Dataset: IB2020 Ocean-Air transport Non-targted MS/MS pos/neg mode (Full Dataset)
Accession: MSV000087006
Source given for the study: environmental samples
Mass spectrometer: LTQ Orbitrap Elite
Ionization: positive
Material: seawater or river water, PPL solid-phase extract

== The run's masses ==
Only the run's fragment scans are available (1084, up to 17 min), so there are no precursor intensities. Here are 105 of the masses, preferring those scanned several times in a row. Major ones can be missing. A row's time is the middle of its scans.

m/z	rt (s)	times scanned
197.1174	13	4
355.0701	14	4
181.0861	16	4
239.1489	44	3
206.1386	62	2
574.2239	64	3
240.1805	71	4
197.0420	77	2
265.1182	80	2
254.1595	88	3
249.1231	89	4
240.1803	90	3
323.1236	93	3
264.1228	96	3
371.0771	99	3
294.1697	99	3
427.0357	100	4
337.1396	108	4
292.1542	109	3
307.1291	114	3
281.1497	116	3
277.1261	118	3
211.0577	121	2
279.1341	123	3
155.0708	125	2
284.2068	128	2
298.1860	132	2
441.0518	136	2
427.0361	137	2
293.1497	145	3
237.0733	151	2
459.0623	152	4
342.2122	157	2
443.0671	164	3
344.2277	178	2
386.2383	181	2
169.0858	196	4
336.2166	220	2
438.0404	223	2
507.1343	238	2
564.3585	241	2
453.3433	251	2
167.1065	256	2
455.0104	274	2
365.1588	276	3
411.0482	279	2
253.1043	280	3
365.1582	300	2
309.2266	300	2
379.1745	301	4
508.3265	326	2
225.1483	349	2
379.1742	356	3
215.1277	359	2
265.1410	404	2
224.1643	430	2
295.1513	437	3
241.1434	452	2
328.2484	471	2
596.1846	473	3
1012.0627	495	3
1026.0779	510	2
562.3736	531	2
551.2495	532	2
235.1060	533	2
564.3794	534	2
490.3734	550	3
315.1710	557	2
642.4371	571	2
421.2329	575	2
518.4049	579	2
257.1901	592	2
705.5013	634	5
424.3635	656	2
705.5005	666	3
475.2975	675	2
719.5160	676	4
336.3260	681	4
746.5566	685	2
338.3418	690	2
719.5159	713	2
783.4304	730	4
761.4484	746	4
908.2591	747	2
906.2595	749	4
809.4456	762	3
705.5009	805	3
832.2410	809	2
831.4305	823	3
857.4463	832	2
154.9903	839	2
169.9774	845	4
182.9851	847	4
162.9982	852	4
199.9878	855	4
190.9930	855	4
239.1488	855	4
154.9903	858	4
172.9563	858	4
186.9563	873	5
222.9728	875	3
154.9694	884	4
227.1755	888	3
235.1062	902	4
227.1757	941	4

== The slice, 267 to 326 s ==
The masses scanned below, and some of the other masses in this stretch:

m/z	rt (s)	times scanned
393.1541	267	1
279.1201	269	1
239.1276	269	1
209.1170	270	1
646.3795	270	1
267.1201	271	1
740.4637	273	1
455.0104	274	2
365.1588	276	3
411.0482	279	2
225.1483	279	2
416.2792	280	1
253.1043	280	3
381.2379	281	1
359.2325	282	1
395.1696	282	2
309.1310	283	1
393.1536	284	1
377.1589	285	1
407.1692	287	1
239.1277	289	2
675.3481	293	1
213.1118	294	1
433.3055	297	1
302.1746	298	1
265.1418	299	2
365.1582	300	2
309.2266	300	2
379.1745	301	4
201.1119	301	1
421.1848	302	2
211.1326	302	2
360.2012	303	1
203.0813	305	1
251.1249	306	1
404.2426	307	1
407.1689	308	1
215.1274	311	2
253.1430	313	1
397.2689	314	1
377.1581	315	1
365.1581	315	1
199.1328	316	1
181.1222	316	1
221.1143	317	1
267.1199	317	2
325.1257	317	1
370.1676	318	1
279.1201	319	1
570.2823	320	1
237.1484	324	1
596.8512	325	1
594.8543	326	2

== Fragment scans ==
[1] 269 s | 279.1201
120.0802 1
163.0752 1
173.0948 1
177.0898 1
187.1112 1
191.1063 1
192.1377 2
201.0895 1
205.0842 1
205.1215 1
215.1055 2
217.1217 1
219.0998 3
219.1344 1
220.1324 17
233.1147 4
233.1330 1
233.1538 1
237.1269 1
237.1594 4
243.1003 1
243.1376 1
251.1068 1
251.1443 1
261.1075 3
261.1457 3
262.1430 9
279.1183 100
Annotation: Tentative composition C13H20NaO5+. This scan alone may not settle the call.

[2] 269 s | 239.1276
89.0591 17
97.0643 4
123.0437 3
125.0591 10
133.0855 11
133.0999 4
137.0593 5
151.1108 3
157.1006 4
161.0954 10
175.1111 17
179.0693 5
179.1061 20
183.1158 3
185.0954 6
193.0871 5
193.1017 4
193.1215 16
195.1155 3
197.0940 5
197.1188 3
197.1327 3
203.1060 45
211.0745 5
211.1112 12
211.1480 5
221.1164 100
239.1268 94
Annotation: Likely formula C13H18O4 ([M+H]+, ion C13H19O4+). Estimated probability 0.92.
Peaks: 239.1268 = C13H19O4+ precursor | 221.1164 = C13H17O3+ | 203.1060 = C13H15O2+ | 193.1215 = C12H17O2+ | 185.0954 = C13H13O+ | 179.1061 = C11H15O2+ | 179.0693 = C10H11O3+ | 175.1111 = C12H15O+ | 161.0954 = C11H13O+ | 137.0593 = C8H9O2+ | 133.0999 = C10H13+ | 133.0855 = C6H13O3+ | 125.0591 = C7H9O2+ | 89.0591 = C4H9O2+

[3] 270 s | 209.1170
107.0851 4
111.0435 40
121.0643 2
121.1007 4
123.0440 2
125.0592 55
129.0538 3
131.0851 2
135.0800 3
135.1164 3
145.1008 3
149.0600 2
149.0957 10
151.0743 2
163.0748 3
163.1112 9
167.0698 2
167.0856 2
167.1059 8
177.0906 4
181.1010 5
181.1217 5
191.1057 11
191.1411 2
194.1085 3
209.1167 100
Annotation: Composition C12H17O3+; not identified further. Estimated probability 1.00.
Peaks: 209.1167 = C12H17O3+ precursor | 191.1057 = C12H15O2+ | 181.1217 = C11H17O2+ | 177.0906 = C11H13O2+ | 167.1059 = C10H15O2+ | 163.1112 = C11H15O+ | 163.0748 = C10H11O2+ | 149.0957 = C10H13O+ | 149.0600 = C9H9O2+ | 145.1008 = C11H13+ | 135.1164 = C10H15+ | 135.0800 = C9H11O+ | 129.0538 = C6H9O3+ | 125.0592 = C7H9O2+ | 121.1007 = C9H13+ | 111.0435 = C6H7O2+ | 107.0851 = C8H11+

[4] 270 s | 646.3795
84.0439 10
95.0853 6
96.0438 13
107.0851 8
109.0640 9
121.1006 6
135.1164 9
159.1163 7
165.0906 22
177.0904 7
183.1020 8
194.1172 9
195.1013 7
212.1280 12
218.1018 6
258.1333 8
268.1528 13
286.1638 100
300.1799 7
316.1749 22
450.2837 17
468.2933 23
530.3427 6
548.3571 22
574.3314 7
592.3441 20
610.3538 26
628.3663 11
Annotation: Tentative composition C32H56NO12+. Estimated probability 0.81.
Peaks: 628.3663 = C32H54NO11+ | 610.3538 = C32H52NO10+ | 592.3441 = C32H50NO9+ | 548.3571 = C31H50NO7+ | 468.2933 = C25H42NO7+ | 450.2837 = C25H40NO6+ | 316.1749 = C15H26NO6+ | 300.1799 = C15H26NO5+ | 286.1638 = C14H24NO5+ | 268.1528 = C14H22NO4+ | 258.1333 = C12H20NO5+ | 218.1018 = C9H16NO5+ | 212.1280 = C11H18NO3+ | 195.1013 = C11H15O3+ | 194.1172 = C11H16NO2+ | 177.0904 = C11H13O2+ | 165.0906 = C10H13O2+ | 159.1163 = C12H15+ | 135.1164 = C10H15+ | 121.1006 = C9H13+ | 109.0640 = C7H9O+ | 107.0851 = C8H11+ | 96.0438 = C5H6NO+ | 95.0853 = C7H11+ | 84.0439 = C4H6NO+

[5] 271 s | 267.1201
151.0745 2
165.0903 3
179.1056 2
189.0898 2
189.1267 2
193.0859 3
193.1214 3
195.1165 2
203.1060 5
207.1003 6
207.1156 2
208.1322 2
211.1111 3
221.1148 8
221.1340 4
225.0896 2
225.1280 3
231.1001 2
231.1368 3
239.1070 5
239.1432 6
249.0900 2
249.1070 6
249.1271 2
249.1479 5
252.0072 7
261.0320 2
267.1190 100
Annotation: Tentative composition C12H20NaO5+.

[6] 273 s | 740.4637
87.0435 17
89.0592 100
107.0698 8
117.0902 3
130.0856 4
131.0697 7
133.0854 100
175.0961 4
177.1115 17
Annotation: Likely HO-PEG16-OH, OCCOCCOCCOCCOCCOCCOCCOCCOCCOCCOCCOCCOCCOCCOCCOCCO (C32H66O17, [M+NH4]+). Estimated probability 0.84. Class: Organooxygen compounds.
Peaks: 177.1115 = C8H17O4+ (*CCOCCOCCOCCO) | 175.0961 = C8H15O4+ | 133.0854 = C6H13O3+ (*CCOCCOCCO) | 131.0697 = C6H11O3+ | 107.0698 = C4H11O3+ (*OCCOCCO) | 89.0592 = C4H9O2+ (*CCOCCO) | 87.0435 = C4H7O2+
Structure candidates for C32H66O17 [M+NH4]+, most likely first: HO-PEG16-OH, OCCOCCOCCOCCOCCOCCOCCOCCOCCOCCOCCOCCOCCOCCOCCOCCO: 0.84 | something else: 0.16

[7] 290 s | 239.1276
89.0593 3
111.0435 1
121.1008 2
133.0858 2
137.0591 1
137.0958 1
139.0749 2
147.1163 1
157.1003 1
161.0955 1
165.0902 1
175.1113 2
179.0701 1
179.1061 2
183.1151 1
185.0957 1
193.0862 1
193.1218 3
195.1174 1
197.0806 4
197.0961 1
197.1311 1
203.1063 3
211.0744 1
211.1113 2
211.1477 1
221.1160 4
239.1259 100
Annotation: Likely formula C13H18O4 ([M+H]+, ion C13H19O4+). Estimated probability 0.92.
Peaks: 239.1259 = C13H19O4+ precursor | 221.1160 = C13H17O3+ | 203.1063 = C13H15O2+ | 197.0806 = C10H13O4+ | 193.1218 = C12H17O2+ | 185.0957 = C13H13O+ | 179.1061 = C11H15O2+ | 179.0701 = C10H11O3+ | 175.1113 = C12H15O+ | 165.0902 = C10H13O2+ | 161.0955 = C11H13O+ | 157.1003 = C12H13+ | 147.1163 = C11H15+ | 139.0749 = C8H11O2+ | 137.0958 = C9H13O+ | 137.0591 = C8H9O2+ | 133.0858 = C6H13O3+ | 121.1008 = C9H13+ | 111.0435 = C6H7O2+ | 89.0593 = C4H9O2+

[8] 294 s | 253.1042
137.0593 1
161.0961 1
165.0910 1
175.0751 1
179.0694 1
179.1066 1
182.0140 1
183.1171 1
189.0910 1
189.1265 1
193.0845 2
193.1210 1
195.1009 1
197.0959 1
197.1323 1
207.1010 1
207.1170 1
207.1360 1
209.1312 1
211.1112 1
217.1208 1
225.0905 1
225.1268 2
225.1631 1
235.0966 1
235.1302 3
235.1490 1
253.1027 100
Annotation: Tentative composition C11H18NaO5+. This scan alone may not settle the call.

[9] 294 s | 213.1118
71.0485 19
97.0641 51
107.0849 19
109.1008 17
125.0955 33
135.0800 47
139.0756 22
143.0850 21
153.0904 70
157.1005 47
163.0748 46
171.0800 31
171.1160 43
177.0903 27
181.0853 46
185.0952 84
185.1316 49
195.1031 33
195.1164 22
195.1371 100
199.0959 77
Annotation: Likely formula C11H16O4 ([M+H]+, ion C11H17O4+). Estimated probability 0.92.
Peaks: 199.0959 = C10H15O4+ | 181.0853 = C10H13O3+ | 177.0903 = C11H13O2+ | 163.0748 = C10H11O2+ | 153.0904 = C9H13O2+ | 139.0756 = C8H11O2+ | 135.0800 = C9H11O+ | 125.0955 = C8H13O+ | 109.1008 = C8H13+ | 107.0849 = C8H11+ | 97.0641 = C6H9O+ | 71.0485 = C4H7O+

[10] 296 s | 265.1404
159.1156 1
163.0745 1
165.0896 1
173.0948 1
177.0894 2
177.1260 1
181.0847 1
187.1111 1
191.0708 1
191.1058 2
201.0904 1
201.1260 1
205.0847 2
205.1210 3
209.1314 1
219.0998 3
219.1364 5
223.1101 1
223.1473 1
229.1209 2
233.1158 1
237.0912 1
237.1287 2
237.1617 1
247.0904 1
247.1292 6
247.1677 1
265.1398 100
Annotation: Losses from the precursor: H2O to 247.1292. By mass alone: 159.1156 C12H15+.

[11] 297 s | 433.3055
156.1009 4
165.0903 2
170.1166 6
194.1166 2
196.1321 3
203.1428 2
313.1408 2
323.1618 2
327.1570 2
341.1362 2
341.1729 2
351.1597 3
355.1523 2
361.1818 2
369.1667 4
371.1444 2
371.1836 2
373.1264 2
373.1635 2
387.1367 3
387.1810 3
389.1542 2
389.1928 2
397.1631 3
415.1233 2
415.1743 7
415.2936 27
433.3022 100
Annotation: Tentative composition C25H41N2O4+. This scan alone may not settle the call. Estimated probability 0.81.
Peaks: 433.3022 = C25H41N2O4+ precursor | 415.2936 = C25H39N2O3+ | 203.1428 = C14H19O+ | 196.1321 = C11H18NO2+ | 194.1166 = C11H16NO2+ | 170.1166 = C9H16NO2+ | 165.0903 = C10H13O2+ | 156.1009 = C8H14NO2+

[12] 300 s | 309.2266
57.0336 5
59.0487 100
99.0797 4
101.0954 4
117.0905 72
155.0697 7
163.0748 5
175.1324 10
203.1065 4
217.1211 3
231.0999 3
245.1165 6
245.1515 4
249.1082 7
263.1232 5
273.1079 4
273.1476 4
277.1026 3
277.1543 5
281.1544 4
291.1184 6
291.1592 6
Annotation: Likely formula C15H32O6 ([M+H]+, ion C15H33O6+). Estimated probability 0.95.
Peaks: 175.1324 = C9H19O3+ | 155.0697 = C8H11O3+ | 117.0905 = C6H13O2+ | 99.0797 = C6H11O+ | 59.0487 = C3H7O+ | 57.0336 = C3H5O+

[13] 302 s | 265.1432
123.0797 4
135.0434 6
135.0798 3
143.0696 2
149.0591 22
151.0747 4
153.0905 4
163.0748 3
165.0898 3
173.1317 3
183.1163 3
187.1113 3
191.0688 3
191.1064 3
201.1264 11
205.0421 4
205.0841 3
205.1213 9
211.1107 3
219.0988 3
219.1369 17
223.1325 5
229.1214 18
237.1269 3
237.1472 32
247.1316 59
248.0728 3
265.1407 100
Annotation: Likely formula C15H20O4 ([M+H]+, ion C15H21O4+). Estimated probability 0.72.
Peaks: 265.1407 = C15H21O4+ precursor | 247.1316 = C15H19O3+ | 237.1472 = C14H21O3+ | 229.1214 = C15H17O2+ | 223.1325 = C13H19O3+ | 219.1369 = C14H19O2+ | 211.1107 = C15H15O+ | 205.1213 = C13H17O2+ | 205.0841 = C12H13O3+ | 201.1264 = C14H17O+ | 191.1064 = C12H15O2+ | 191.0688 = C11H11O3+ | 187.1113 = C13H15O+ | 183.1163 = C14H15+ | 173.1317 = C13H17+ | 165.0898 = C10H13O2+ | 163.0748 = C10H11O2+ | 153.0905 = C9H13O2+ | 151.0747 = C9H11O2+ | 149.0591 = C9H9O2+ | 143.0696 = C7H11O3+ | 135.0798 = C9H11O+ | 135.0434 = C8H7O2+ | 123.0797 = C8H11O+

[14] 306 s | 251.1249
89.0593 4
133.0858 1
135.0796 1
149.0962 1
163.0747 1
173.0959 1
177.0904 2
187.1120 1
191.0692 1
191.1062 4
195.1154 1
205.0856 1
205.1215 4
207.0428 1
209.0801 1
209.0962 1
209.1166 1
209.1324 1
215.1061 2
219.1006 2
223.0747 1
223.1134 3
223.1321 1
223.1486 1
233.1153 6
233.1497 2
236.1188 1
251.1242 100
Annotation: Likely formula C12H20O4 ([M+Na]+, ion C12H20NaO4+).

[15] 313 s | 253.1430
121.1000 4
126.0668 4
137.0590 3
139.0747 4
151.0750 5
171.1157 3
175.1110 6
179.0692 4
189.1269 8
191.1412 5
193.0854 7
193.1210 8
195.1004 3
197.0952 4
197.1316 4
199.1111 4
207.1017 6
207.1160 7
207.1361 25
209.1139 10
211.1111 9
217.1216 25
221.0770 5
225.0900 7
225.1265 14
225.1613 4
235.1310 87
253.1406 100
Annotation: Likely formula C14H20O4 ([M+H]+, ion C14H21O4+). Estimated probability 0.80.
Peaks: 253.1406 = C14H21O4+ precursor | 235.1310 = C14H19O3+ | 217.1216 = C14H17O2+ | 207.1361 = C13H19O2+ | 207.1017 = C12H15O3+ | 199.1111 = C14H15O+ | 193.1210 = C12H17O2+ | 193.0854 = C11H13O3+ | 189.1269 = C13H17O+ | 179.0692 = C10H11O3+ | 175.1110 = C12H15O+ | 151.0750 = C9H11O2+ | 139.0747 = C8H11O2+ | 121.1000 = C9H13+

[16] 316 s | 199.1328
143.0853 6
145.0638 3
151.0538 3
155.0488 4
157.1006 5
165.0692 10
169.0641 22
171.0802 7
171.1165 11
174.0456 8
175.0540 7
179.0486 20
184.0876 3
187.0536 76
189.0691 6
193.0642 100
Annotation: Composition C11H19O3+; not identified further. This ion alone may not settle the call.

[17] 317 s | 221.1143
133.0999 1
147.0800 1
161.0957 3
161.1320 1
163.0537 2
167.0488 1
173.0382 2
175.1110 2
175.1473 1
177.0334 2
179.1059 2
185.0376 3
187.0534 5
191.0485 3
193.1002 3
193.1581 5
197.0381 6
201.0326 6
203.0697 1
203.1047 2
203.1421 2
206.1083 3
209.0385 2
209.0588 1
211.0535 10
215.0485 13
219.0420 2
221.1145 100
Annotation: By mass alone: 133.0999 C10H13+.

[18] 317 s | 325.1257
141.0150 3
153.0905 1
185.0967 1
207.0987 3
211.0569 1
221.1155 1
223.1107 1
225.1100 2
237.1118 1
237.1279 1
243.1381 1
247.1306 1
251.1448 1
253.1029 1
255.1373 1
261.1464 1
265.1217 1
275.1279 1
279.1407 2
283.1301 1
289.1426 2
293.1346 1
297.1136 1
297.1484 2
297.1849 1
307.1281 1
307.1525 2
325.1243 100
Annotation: Tentative composition C14H22NaO7+.

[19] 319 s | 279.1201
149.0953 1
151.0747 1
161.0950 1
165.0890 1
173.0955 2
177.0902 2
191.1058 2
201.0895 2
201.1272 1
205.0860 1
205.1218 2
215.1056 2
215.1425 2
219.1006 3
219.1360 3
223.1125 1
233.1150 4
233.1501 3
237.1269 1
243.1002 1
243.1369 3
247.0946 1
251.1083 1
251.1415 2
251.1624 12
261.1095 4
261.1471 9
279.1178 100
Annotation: Composition C13H20NaO5+; not identified further. This ion alone may not settle the call.

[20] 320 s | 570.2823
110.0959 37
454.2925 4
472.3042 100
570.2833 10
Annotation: Losses from the precursor: H3PO4 to 472.3042. Formula candidates: C28H45NO9P+ 0.57. Top candidate: [M+H]+ of C28H44NO9P. If C28H45NO9P+: fragment formulas: 472.3042 C28H42NO5+, 110.0959 C7H12N+.

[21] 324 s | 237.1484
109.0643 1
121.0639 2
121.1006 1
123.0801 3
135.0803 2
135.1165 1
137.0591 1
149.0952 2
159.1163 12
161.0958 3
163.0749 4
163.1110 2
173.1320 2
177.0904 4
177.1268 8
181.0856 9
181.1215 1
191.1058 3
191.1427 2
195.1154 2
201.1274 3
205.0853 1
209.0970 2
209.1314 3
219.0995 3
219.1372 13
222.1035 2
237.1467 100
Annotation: Composition C14H21O3+; not identified further. Estimated probability 1.00.
Peaks: 237.1467 = C14H21O3+ precursor | 219.1372 = C14H19O2+ | 201.1274 = C14H17O+ | 191.1427 = C13H19O+ | 191.1058 = C12H15O2+ | 181.1215 = C11H17O2+ | 181.0856 = C10H13O3+ | 177.1268 = C12H17O+ | 177.0904 = C11H13O2+ | 173.1320 = C13H17+ | 163.1110 = C11H15O+ | 163.0749 = C10H11O2+ | 161.0958 = C11H13O+ | 159.1163 = C12H15+ | 149.0952 = C10H13O+ | 137.0591 = C8H9O2+ | 135.1165 = C10H15+ | 135.0803 = C9H11O+ | 123.0801 = C8H11O+ | 121.1006 = C9H13+ | 121.0639 = C8H9O+ | 109.0643 = C7H9O+

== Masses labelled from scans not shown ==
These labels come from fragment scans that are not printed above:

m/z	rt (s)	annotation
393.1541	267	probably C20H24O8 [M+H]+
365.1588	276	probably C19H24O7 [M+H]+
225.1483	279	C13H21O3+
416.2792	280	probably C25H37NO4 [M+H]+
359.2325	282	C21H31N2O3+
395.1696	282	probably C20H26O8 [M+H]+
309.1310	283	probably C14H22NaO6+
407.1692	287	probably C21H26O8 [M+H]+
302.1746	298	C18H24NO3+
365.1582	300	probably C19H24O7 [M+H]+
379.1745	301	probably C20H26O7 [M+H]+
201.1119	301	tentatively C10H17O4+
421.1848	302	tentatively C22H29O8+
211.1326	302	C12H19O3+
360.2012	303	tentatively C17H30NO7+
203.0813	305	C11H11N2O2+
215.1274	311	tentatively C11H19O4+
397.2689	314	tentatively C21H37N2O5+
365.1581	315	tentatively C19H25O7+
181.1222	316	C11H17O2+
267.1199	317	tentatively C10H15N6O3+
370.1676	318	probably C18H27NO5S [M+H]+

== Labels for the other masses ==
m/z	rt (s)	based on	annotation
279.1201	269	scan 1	tentatively C13H20NaO5+
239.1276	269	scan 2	probably C13H18O4 [M+H]+
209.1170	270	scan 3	C12H17O3+
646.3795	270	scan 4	tentatively C32H56NO12+
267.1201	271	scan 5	tentatively C12H20NaO5+
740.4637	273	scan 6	likely HO-PEG16-OH, C32H66O17 [M+NH4]+, usually a lab contaminant
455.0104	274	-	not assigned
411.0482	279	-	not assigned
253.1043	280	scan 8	tentatively C11H18NaO5+
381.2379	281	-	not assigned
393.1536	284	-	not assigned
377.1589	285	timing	probably [M+H-H2O]+ of the molecule that gives 395.1696 (C20H26O8)
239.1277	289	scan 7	probably C13H18O4 [M+H]+
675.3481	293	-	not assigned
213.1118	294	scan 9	probably C11H16O4 [M+H]+
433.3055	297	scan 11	tentatively C25H41N2O4+
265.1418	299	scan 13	probably C15H20O4 [M+H]+
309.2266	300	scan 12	probably C15H32O6 [M+H]+
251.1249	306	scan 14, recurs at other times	probably C12H20O4 [M+Na]+ (perhaps background, or a peak's tail)
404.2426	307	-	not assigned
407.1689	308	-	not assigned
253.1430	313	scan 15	probably C14H20O4 [M+H]+
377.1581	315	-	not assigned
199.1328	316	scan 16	probably C11H19O3+
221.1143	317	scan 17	not assigned
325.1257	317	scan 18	tentatively C14H22NaO7+
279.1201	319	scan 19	probably C13H20NaO5+
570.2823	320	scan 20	not assigned
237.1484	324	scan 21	C14H21O3+
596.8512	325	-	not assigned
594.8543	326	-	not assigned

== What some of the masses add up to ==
- At 282 s, 2 masses probably come from one molecule, C20H26O8: 395.1696 [M+H]+ and 377.1589 [M+H-H2O]+.